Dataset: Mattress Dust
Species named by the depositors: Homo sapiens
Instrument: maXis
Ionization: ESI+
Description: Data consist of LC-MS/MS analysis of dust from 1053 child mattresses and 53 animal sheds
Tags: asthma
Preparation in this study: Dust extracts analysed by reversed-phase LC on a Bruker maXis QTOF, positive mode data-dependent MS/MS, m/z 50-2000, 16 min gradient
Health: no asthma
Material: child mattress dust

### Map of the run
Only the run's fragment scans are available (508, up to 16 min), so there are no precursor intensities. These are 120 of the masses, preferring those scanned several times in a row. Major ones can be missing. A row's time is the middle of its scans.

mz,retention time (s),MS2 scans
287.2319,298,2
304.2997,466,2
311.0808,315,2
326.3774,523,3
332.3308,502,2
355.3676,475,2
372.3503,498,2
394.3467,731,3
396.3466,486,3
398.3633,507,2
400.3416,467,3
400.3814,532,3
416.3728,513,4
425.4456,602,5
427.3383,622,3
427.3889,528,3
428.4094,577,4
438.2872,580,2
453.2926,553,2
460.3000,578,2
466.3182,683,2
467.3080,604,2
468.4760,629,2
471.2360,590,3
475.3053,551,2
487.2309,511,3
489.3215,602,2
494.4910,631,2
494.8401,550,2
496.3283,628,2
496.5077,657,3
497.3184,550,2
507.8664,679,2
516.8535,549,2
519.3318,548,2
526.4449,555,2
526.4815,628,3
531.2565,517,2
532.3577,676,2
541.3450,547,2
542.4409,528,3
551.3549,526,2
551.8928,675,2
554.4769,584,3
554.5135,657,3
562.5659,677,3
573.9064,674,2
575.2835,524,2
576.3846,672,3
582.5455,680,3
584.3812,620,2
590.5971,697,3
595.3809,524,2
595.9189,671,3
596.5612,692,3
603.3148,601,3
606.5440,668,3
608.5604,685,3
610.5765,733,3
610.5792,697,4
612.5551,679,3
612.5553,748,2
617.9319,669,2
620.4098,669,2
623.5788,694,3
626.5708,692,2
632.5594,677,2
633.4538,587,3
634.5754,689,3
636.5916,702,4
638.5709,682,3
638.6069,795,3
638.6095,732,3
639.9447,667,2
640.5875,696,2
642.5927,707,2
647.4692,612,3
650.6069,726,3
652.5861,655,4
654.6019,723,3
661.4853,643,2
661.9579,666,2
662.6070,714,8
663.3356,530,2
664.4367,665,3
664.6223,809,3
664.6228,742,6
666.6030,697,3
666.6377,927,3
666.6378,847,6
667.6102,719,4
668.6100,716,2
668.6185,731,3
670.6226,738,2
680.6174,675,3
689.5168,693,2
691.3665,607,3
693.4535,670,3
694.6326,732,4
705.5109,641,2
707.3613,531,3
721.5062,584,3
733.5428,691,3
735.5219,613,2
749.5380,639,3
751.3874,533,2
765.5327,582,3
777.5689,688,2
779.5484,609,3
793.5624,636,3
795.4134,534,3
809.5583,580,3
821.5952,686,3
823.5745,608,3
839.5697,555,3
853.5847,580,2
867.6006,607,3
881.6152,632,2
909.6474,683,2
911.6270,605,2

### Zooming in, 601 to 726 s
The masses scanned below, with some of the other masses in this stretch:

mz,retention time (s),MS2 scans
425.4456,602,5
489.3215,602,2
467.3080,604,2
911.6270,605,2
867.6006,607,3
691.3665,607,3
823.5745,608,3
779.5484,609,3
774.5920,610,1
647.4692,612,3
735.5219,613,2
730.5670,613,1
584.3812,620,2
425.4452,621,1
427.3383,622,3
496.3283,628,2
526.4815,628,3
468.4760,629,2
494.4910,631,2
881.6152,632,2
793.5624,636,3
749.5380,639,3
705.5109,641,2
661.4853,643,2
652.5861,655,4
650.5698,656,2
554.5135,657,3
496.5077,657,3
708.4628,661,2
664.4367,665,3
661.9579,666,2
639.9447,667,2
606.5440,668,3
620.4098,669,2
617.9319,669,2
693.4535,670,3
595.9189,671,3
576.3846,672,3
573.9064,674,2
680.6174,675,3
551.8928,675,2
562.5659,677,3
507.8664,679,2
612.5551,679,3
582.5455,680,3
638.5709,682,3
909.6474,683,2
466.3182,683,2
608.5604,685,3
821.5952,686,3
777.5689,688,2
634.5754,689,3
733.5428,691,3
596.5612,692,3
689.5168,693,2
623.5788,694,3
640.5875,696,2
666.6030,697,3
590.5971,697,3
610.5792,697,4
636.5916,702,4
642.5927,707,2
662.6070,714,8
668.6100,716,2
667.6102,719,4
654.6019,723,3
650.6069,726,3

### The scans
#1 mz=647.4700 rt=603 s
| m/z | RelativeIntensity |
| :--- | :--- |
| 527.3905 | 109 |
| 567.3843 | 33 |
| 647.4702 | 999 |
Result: C33H68NaO10+; most likely C33H68O10 as [M+Na]+. No structure assigned. A better scan would help confirm this. Confidence 0.72.
Candidates for C33H68O10 [M+Na]+, with the chance of each: CCCCCCCCCCCCCCCOCCOCCOCCOCCOCCOCCOCCOCCOCCO (0.28); CCCCCCCCCCCCCOCCOCCOCCOCCOCCOCCOCCOCCOCCOCC (0.08); CCCCCCCCCCCCOCC(C)OCC(C)OCC(C)OCCOCCOCCOCCOCCOCCO (0.04); something else (0.60)

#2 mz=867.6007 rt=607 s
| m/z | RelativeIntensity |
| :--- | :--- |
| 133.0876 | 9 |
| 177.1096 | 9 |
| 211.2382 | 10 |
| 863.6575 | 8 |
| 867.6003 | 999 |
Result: Tentative composition C43H88NaO15+. A better scan would help confirm this.

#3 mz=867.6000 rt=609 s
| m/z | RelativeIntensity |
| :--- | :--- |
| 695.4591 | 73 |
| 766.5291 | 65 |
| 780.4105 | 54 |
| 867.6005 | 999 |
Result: Tentative composition C43H88NaO15+. A better scan would help confirm this.

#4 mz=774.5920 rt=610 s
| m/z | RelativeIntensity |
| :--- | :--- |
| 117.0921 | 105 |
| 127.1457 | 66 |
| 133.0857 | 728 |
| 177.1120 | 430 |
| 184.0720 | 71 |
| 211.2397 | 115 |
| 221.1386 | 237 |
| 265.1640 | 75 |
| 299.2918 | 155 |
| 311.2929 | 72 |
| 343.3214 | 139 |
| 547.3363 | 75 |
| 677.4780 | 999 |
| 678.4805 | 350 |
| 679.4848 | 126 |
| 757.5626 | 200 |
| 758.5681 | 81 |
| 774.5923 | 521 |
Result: Composition C39H84NO13+; not identified further. Confidence 0.93.
Peak assignments: m/z 117.0921 C6H13O2+; m/z 133.0857 C6H13O3+; m/z 177.1120 C8H17O4+; m/z 211.2397 C15H31+; m/z 221.1386 C10H21O5+; m/z 265.1640 C12H25O6+; m/z 299.2918 C19H39O2+; m/z 311.2929 C20H39O2+; m/z 343.3214 C21H43O3+; m/z 547.3363 C24H51O13+; m/z 757.5626 C39H81O13+ loss of NH3; m/z 774.5923 C39H84NO13+ precursor

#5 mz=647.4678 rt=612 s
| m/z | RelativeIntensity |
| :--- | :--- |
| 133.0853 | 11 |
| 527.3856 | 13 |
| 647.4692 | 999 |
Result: C33H68NaO10+; most likely C33H68O10 as [M+Na]+. No structure assigned. A better scan would help confirm this. Confidence 0.72.
Peak assignments: m/z 133.0853 C6H13O3+; m/z 527.3856 C28H56NaO7+; m/z 647.4692 C33H68NaO10+ precursor
Candidates for C33H68O10 [M+Na]+, with the chance of each: CCCCCCCCCCCCCCCOCCOCCOCCOCCOCCOCCOCCOCCOCCO (0.28); CCCCCCCCCCCCCOCCOCCOCCOCCOCCOCCOCCOCCOCCOCC (0.08); CCCCCCCCCCCCOCC(C)OCC(C)OCC(C)OCCOCCOCCOCCOCCOCCO (0.04); something else (0.60)

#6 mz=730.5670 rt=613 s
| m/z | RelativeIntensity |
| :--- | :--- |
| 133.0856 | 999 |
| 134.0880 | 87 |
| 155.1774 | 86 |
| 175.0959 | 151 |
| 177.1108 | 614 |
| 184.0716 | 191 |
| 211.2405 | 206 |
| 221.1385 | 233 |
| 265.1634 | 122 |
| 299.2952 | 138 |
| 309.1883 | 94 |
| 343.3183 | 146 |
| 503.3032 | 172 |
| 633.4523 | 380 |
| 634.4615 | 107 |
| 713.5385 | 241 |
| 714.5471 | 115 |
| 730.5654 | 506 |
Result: C37H80NO12+; most likely C37H76O12 as [M+NH4]+. No structure assigned. Confidence 0.96.
Peak assignments: m/z 133.0856 C6H13O3+; m/z 155.1774 C11H23+; m/z 175.0959 C8H15O4+; m/z 177.1108 C8H17O4+; m/z 211.2405 C15H31+; m/z 221.1385 C10H21O5+; m/z 265.1634 C12H25O6+; m/z 299.2952 C19H39O2+; m/z 343.3183 C21H43O3+; m/z 503.3032 C22H47O12+; m/z 713.5385 C37H77O12+ loss of NH3; m/z 730.5654 C37H80NO12+ precursor
Candidates for C37H76O12 [M+NH4]+, with the chance of each: CCCCCCCCCCCCCCCOCCOCCOCCOCCOCCOCCOCCOCCOCCOCCOCCO (0.44); something else (0.56)

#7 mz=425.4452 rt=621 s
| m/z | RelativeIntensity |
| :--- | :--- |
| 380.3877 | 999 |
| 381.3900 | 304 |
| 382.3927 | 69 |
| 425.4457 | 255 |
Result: Tentatively N-[3-(dimethylamino)propyl]docosanamide, CCCCCCCCCCCCCCCCCCCCCC(=O)NCCCN(C)C or a related isomer (C27H56N2O, [M+H]+). Confidence 0.62. Likely class: Fatty Acyls.
Peak assignments: m/z 380.3877 C25H50NO+ loss of C2H7N; m/z 425.4457 C27H57N2O+ precursor

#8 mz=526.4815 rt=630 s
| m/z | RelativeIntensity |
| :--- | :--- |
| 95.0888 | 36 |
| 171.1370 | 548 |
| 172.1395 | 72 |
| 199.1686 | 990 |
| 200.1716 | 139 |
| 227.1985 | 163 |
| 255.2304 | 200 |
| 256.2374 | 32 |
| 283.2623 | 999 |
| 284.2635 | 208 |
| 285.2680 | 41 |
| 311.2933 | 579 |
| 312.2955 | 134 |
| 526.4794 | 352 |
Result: Tentative composition C32H64NO4+. Confidence 0.79.
Peak assignments: m/z 171.1370 C10H19O2+; m/z 199.1686 C12H23O2+; m/z 227.1985 C14H27O2+; m/z 255.2304 C16H31O2+; m/z 283.2623 C18H35O2+; m/z 311.2933 C20H39O2+; m/z 526.4794 C32H64NO4+ precursor

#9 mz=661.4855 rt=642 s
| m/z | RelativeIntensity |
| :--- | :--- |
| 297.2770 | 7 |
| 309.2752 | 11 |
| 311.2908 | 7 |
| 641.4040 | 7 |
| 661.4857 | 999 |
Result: Tentatively CCCCCCCCCCCCCCCCOCCOCCOCCOCCOCCOCCOCCOCCOCCO or a related isomer (C34H70O10, [M+Na]+). Confidence 0.51. Likely class: Organooxygen compounds. This ion alone may not settle the call.
Peak assignments: m/z 297.2770 C19H37O2+; m/z 311.2908 C20H39O2+; m/z 661.4857 C34H70NaO10+ precursor

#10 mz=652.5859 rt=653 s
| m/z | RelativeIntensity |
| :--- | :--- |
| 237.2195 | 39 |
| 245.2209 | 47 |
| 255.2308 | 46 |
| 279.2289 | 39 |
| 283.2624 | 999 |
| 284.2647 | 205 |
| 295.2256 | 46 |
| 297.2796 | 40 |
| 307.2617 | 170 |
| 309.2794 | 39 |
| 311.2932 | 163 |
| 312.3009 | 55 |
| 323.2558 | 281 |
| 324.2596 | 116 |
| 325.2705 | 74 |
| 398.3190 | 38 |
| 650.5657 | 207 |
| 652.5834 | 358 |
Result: Tentative composition C40H78NO5+.
Peak assignments: m/z 255.2308 C16H31O2+; m/z 283.2624 C18H35O2+; m/z 295.2256 C18H31O3+; m/z 297.2796 C19H37O2+; m/z 307.2617 C20H35O2+; m/z 311.2932 C20H39O2+; m/z 323.2558 C20H35O3+; m/z 325.2705 C20H37O3+; m/z 652.5834 C40H78NO5+ precursor

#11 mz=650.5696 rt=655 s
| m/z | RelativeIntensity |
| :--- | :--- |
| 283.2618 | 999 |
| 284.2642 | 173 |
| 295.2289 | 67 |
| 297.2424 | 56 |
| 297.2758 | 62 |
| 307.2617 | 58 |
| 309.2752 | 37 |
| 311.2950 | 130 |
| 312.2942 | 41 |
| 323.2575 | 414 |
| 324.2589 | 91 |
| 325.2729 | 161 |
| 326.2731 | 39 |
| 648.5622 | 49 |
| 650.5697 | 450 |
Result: Tentative composition C40H76NO5+.
Peak assignments: m/z 283.2618 C18H35O2+; m/z 297.2424 C18H33O3+; m/z 297.2758 C19H37O2+; m/z 307.2617 C20H35O2+; m/z 311.2950 C20H39O2+; m/z 323.2575 C20H35O3+; m/z 325.2729 C20H37O3+; m/z 650.5697 C40H76NO5+ precursor

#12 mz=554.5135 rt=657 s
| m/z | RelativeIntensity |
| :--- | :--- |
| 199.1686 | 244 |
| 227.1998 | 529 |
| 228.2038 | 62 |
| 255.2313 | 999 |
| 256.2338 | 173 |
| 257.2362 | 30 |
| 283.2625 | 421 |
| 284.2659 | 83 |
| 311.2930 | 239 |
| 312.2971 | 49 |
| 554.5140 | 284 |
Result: Tentatively FAHFA 34:1, CCCCCCC=CCCCCCCCC(=O)OC(CCCCCCCCC)CCCCCCCC(=O)O or a related isomer (C34H64O4, [M+NH4]+). Confidence 0.58.
Peak assignments: m/z 199.1686 C12H23O2+; m/z 227.1998 C14H27O2+; m/z 255.2313 C16H31O2+; m/z 283.2625 C18H35O2+; m/z 311.2930 C20H39O2+; m/z 554.5140 C34H68NO4+ precursor

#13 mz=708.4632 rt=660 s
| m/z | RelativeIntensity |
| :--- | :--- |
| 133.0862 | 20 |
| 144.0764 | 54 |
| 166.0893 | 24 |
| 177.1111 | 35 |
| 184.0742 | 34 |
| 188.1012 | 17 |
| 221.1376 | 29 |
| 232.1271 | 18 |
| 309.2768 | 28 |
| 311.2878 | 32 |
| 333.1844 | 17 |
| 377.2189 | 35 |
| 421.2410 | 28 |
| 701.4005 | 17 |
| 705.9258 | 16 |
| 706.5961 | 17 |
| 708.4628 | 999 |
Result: Precursor ion composition C39H67NO8P+; no structure assigned.
Peak assignments: m/z 309.2768 C20H37O2+; m/z 708.4628 C39H67NO8P+ precursor

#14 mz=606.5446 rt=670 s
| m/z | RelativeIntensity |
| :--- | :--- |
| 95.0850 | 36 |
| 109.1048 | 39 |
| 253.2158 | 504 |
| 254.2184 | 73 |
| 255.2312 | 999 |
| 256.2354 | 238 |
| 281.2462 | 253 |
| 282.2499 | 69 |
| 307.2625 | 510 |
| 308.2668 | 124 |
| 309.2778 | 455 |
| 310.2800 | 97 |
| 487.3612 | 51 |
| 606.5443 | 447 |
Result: Tentative composition C38H72NO4+. Confidence 0.81.
Peak assignments: m/z 253.2158 C16H29O2+; m/z 255.2312 C16H31O2+; m/z 281.2462 C18H33O2+; m/z 307.2625 C20H35O2+; m/z 309.2778 C20H37O2+; m/z 606.5443 C38H72NO4+ precursor
Candidates for C38H72NO4 [M]+, with the chance of each: CCCCCC=CCC=CCCCCCCCC(=O)OCC[N+](C)(C)CCOC(=O)CCCCCCCCCCCCC (in silico) (0.21); something else (0.79)

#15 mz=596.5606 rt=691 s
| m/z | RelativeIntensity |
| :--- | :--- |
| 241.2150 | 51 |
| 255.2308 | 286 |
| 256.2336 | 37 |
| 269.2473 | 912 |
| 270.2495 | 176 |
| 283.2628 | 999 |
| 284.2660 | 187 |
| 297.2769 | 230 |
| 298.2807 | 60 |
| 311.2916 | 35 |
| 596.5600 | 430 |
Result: Composition C37H74NO4+; not identified further. Confidence 0.93.
Peak assignments: m/z 241.2150 C15H29O2+; m/z 255.2308 C16H31O2+; m/z 269.2473 C17H33O2+; m/z 283.2628 C18H35O2+; m/z 297.2769 C19H37O2+; m/z 596.5600 C37H74NO4+ precursor

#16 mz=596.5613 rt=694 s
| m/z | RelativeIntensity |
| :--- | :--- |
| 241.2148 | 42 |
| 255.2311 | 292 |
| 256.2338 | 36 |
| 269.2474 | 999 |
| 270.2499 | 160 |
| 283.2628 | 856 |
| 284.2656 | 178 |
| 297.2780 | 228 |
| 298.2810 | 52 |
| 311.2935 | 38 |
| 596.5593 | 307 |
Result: Composition C37H74NO4+; not identified further. Confidence 0.93.
Peak assignments: m/z 241.2148 C15H29O2+; m/z 255.2311 C16H31O2+; m/z 269.2474 C17H33O2+; m/z 283.2628 C18H35O2+; m/z 297.2780 C19H37O2+; m/z 596.5593 C37H74NO4+ precursor

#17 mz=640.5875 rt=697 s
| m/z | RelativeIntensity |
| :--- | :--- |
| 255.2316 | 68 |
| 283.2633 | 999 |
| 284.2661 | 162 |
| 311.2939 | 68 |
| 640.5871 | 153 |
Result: Tentative composition C39H78NO5+.
Peak assignments: m/z 255.2316 C16H31O2+; m/z 283.2633 C18H35O2+; m/z 311.2939 C20H39O2+; m/z 640.5871 C39H78NO5+ precursor

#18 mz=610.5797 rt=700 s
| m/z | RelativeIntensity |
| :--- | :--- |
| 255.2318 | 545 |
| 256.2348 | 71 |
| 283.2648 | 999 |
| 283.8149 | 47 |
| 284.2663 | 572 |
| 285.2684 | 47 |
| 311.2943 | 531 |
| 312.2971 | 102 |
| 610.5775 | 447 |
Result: Tentative composition C38H76NO4+. Confidence 0.82.
Peak assignments: m/z 255.2318 C16H31O2+; m/z 283.2648 C18H35O2+; m/z 311.2943 C20H39O2+; m/z 610.5775 C38H76NO4+ precursor
Candidates for C38H76NO4 [M]+, with the chance of each: bis(2-hexadecanoyloxyethyl)-dimethylazanium, CCCCCCCCCCCCCCCC(=O)OCC[N+](C)(C)CCOC(=O)CCCCCCCCCCCCCCC (0.36); something else (0.64)

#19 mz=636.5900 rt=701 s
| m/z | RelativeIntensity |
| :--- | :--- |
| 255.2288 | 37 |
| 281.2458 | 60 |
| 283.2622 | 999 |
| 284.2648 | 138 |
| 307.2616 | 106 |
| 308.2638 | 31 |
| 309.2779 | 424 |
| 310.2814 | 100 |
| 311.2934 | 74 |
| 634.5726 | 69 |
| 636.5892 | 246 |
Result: C40H78NO4+; most likely C40H78NO4 as [M]+. No structure assigned. Confidence 0.86.
Peak assignments: m/z 281.2458 C18H33O2+; m/z 283.2622 C18H35O2+; m/z 307.2616 C20H35O2+; m/z 309.2779 C20H37O2+; m/z 311.2934 C20H39O2+; m/z 636.5892 C40H78NO4+ precursor
Candidates for C40H78NO4 [M]+, with the chance of each: CCCCCCCCC=CCCCCCCCC(=O)OCC[N+](C)(C)CCOC(=O)CCCCCCCCCCCCCCC (in silico) (0.21); something else (0.79)

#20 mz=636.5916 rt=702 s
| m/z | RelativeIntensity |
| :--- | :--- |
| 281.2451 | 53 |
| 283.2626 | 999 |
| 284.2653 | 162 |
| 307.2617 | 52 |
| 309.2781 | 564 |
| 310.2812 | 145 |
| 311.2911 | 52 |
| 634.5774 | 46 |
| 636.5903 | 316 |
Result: C40H78NO4+; most likely C40H78NO4 as [M]+. No structure assigned. Confidence 0.87.
Peak assignments: m/z 281.2451 C18H33O2+; m/z 283.2626 C18H35O2+; m/z 307.2617 C20H35O2+; m/z 309.2781 C20H37O2+; m/z 311.2911 C20H39O2+; m/z 636.5903 C40H78NO4+ precursor
Candidates for C40H78NO4 [M]+, with the chance of each: CCCCCCCCC=CCCCCCCCC(=O)OCC[N+](C)(C)CCOC(=O)CCCCCCCCCCCCCCC (in silico) (0.21); something else (0.79)

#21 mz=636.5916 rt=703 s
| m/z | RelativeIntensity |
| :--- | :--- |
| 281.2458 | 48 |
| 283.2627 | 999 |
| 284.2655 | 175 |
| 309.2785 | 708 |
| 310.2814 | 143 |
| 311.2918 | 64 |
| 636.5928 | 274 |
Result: C40H78NO4+; most likely C40H78NO4 as [M]+. No structure assigned. Confidence 0.87. Likely class: Fatty Acyls.
Peak assignments: m/z 281.2458 C18H33O2+; m/z 283.2627 C18H35O2+; m/z 309.2785 C20H37O2+; m/z 311.2918 C20H39O2+; m/z 636.5928 C40H78NO4+ precursor
Candidates for C40H78NO4 [M]+, with the chance of each: CCCCCCCCC=CCCCCCCCC(=O)OCC[N+](C)(C)CCOC(=O)CCCCCCCCCCCCCCC (in silico) (0.21); something else (0.79)

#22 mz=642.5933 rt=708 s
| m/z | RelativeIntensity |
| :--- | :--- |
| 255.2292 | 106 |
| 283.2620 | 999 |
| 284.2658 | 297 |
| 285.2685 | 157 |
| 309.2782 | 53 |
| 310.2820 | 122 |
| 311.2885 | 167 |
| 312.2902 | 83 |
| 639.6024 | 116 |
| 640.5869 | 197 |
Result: Tentative composition C39H78NO5+.

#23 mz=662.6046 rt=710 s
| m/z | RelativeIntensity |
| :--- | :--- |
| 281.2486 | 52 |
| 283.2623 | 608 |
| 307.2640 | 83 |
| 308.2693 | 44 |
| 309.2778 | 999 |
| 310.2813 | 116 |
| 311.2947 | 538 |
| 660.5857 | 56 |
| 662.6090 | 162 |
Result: Tentatively dimethyl-bis[2-[(Z)-octadec-9-enoyl]oxyethyl]azanium, CCCCCCCCC=CCCCCCCCC(=O)OCC[N+](C)(C)CCOC(=O)CCCCCCCC=CCCCCCCCC or a related isomer (C42H80NO4, [M]+). A better scan would help confirm this. Confidence 0.62.
Peak assignments: m/z 281.2486 C18H33O2+; m/z 283.2623 C18H35O2+; m/z 307.2640 C20H35O2+; m/z 309.2778 C20H37O2+; m/z 311.2947 C20H39O2+; m/z 662.6090 C42H80NO4+ precursor

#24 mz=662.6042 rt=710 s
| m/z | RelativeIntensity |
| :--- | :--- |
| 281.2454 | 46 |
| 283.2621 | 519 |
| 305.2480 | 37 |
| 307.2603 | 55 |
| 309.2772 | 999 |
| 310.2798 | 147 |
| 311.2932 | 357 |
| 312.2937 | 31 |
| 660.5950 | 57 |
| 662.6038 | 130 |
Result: Tentatively dimethyl-bis[2-[(Z)-octadec-9-enoyl]oxyethyl]azanium, CCCCCCCCC=CCCCCCCCC(=O)OCC[N+](C)(C)CCOC(=O)CCCCCCCC=CCCCCCCCC or a related isomer (C42H80NO4, [M]+). A better scan would help confirm this. Confidence 0.63.
Peak assignments: m/z 281.2454 C18H33O2+; m/z 283.2621 C18H35O2+; m/z 307.2603 C20H35O2+; m/z 309.2772 C20H37O2+; m/z 311.2932 C20H39O2+; m/z 662.6038 C42H80NO4+ precursor

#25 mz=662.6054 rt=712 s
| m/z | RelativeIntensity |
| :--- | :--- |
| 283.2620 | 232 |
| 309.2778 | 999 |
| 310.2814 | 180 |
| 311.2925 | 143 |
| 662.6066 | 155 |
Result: Tentatively dimethyl-bis[2-[(Z)-octadec-9-enoyl]oxyethyl]azanium, CCCCCCCCC=CCCCCCCCC(=O)OCC[N+](C)(C)CCOC(=O)CCCCCCCC=CCCCCCCCC or a related isomer (C42H80NO4, [M]+). Confidence 0.69.
Peak assignments: m/z 283.2620 C18H35O2+; m/z 309.2778 C20H37O2+; m/z 311.2925 C20H39O2+; m/z 662.6066 C42H80NO4+ precursor

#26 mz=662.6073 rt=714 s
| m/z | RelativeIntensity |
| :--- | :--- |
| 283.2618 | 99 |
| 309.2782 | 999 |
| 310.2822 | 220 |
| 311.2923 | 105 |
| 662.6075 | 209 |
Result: Tentatively dimethyl-bis[2-[(Z)-octadec-9-enoyl]oxyethyl]azanium, CCCCCCCCC=CCCCCCCCC(=O)OCC[N+](C)(C)CCOC(=O)CCCCCCCC=CCCCCCCCC or a related isomer (C42H80NO4, [M]+). Confidence 0.69.
Peak assignments: m/z 283.2618 C18H35O2+; m/z 309.2782 C20H37O2+; m/z 311.2923 C20H39O2+; m/z 662.6075 C42H80NO4+ precursor

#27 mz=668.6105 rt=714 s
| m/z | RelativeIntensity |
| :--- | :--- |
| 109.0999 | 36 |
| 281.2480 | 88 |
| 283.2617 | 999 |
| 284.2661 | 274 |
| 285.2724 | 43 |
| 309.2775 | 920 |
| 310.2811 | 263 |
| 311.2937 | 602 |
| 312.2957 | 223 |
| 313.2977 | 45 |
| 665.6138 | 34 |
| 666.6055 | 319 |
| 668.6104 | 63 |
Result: Tentative composition C41H82NO5+.
Peak assignments: m/z 281.2480 C18H33O2+; m/z 283.2617 C18H35O2+; m/z 309.2775 C20H37O2+; m/z 311.2937 C20H39O2+

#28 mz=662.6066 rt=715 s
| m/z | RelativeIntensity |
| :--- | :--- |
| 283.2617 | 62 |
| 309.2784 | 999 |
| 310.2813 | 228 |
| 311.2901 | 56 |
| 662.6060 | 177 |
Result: Tentatively dimethyl-bis[2-[(Z)-octadec-9-enoyl]oxyethyl]azanium, CCCCCCCCC=CCCCCCCCC(=O)OCC[N+](C)(C)CCOC(=O)CCCCCCCC=CCCCCCCCC or a related isomer (C42H80NO4, [M]+). Confidence 0.69. Likely class: Fatty Acyls.
Peak assignments: m/z 283.2617 C18H35O2+; m/z 309.2784 C20H37O2+; m/z 662.6060 C42H80NO4+ precursor

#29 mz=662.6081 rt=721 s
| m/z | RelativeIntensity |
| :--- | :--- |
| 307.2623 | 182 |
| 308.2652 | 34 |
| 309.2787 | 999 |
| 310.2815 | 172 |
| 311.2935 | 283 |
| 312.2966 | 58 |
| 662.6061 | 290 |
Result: Tentatively dimethyl-bis[2-[(Z)-octadec-9-enoyl]oxyethyl]azanium, CCCCCCCCC=CCCCCCCCC(=O)OCC[N+](C)(C)CCOC(=O)CCCCCCCC=CCCCCCCCC or a related isomer (C42H80NO4, [M]+). Confidence 0.69.
Peak assignments: m/z 307.2623 C20H35O2+; m/z 309.2787 C20H37O2+; m/z 311.2935 C20H39O2+; m/z 662.6061 C42H80NO4+ precursor

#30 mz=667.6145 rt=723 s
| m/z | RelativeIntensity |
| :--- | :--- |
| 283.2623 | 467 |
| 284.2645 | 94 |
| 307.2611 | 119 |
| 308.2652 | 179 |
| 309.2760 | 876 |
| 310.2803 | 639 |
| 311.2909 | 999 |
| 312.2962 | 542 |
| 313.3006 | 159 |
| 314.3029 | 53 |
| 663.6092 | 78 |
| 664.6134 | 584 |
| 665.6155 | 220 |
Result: Tentative composition C41H80NO5+. What was isolated is the M+1 isotope of that ion. Confidence 0.55.

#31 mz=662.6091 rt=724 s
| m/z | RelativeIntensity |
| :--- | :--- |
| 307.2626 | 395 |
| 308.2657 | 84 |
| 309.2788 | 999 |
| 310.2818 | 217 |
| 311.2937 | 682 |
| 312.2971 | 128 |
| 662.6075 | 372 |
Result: Tentatively dimethyl-bis[2-[(Z)-octadec-9-enoyl]oxyethyl]azanium, CCCCCCCCC=CCCCCCCCC(=O)OCC[N+](C)(C)CCOC(=O)CCCCCCCC=CCCCCCCCC or a related isomer (C42H80NO4, [M]+). Confidence 0.68.
Peak assignments: m/z 307.2626 C20H35O2+; m/z 309.2788 C20H37O2+; m/z 311.2937 C20H39O2+; m/z 662.6075 C42H80NO4+ precursor

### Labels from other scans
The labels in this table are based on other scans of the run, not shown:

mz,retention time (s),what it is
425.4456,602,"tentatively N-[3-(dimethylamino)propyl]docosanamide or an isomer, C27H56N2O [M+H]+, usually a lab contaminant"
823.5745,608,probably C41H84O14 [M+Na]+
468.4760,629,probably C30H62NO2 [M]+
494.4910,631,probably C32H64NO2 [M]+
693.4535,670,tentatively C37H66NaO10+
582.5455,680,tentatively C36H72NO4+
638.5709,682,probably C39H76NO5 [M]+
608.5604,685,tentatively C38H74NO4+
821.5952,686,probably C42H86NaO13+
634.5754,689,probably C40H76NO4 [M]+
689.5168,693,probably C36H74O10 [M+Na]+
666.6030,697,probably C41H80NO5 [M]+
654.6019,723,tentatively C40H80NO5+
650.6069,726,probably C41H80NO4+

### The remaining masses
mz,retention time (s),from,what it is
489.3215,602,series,"likely an ethoxylated polymer, one of a series with steps of C2H4O"
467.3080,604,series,"likely an ethoxylated polymer, one of a series with steps of C2H4O"
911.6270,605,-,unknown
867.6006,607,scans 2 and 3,tentatively C43H88NaO15+
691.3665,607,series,"likely an ethoxylated polymer, one of a series with steps of C2H4O"
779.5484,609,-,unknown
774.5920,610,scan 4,C39H84NO13+
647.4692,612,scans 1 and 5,probably C33H68O10 [M+Na]+
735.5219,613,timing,probably [M+Na]+ of the molecule that gives 730.5670 (C37H76O12)
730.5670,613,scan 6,probably C37H76O12 [M+NH4]+
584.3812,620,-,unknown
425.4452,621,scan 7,"tentatively N-[3-(dimethylamino)propyl]docosanamide or an isomer, C27H56N2O [M+H]+, usually a lab contaminant"
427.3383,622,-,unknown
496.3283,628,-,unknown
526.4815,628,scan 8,tentatively C32H64NO4+
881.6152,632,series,"likely an ethoxylated polymer, one of a series with steps of C2H4O"
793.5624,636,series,"likely an ethoxylated polymer, one of a series with steps of C2H4O"
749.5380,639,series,"likely an ethoxylated polymer, one of a series with steps of C2H4O"
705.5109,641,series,"likely an ethoxylated polymer, one of a series with steps of C2H4O"
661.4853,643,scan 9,"tentatively CCCCCCCCCCCCCCCCOCCOCCOCCOCCOCCOCCOCCOCCOCCO or an isomer, C34H70O10 [M+Na]+, usually a lab contaminant"
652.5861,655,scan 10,tentatively C40H78NO5+
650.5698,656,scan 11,tentatively C40H76NO5+
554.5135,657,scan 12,"tentatively FAHFA 34:1 or an isomer, C34H64O4 [M+NH4]+"
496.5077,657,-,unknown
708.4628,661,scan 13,"C39H67NO8P+, in a PEG-type series, so probably a contaminant"
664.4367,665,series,"likely an ethoxylated polymer, one of a series with steps of C2H4O"
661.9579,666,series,"likely an ethoxylated polymer, one of a series with steps of C2H4O"
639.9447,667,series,"likely an ethoxylated polymer, one of a series with steps of C2H4O"
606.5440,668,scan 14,tentatively C38H72NO4+
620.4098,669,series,"likely an ethoxylated polymer, one of a series with steps of C2H4O"
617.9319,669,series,"likely an ethoxylated polymer, one of a series with steps of C2H4O"
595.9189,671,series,"likely an ethoxylated polymer, one of a series with steps of C2H4O"
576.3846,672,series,"likely an ethoxylated polymer, one of a series with steps of C2H4O"
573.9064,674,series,"likely an ethoxylated polymer, one of a series with steps of C2H4O"
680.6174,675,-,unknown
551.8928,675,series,"likely an ethoxylated polymer, one of a series with steps of C2H4O"
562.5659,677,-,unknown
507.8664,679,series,"likely an ethoxylated polymer, one of a series with steps of C2H4O"
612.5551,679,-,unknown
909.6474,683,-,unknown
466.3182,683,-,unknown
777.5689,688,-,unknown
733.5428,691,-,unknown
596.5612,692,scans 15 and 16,C37H74NO4+
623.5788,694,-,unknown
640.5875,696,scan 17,tentatively C39H78NO5+
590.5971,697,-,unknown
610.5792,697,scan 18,tentatively C38H76NO4+
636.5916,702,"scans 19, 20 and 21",probably C40H78NO4 [M]+
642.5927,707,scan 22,perhaps an isotope peak of C39H78NO5+
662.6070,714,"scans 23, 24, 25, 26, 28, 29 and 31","tentatively dimethyl-bis[2-[(Z)-octadec-9-enoyl]oxyethyl]azanium or an isomer, C42H80NO4 [M]+, usually a lab contaminant"
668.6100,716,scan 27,tentatively C41H82NO5+
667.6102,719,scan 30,perhaps an isotope peak of C41H80NO5+

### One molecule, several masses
- At 613 s, 2 masses probably come from one molecule, C37H76O12: 730.5670 [M+NH4]+ and 735.5219 [M+Na]+.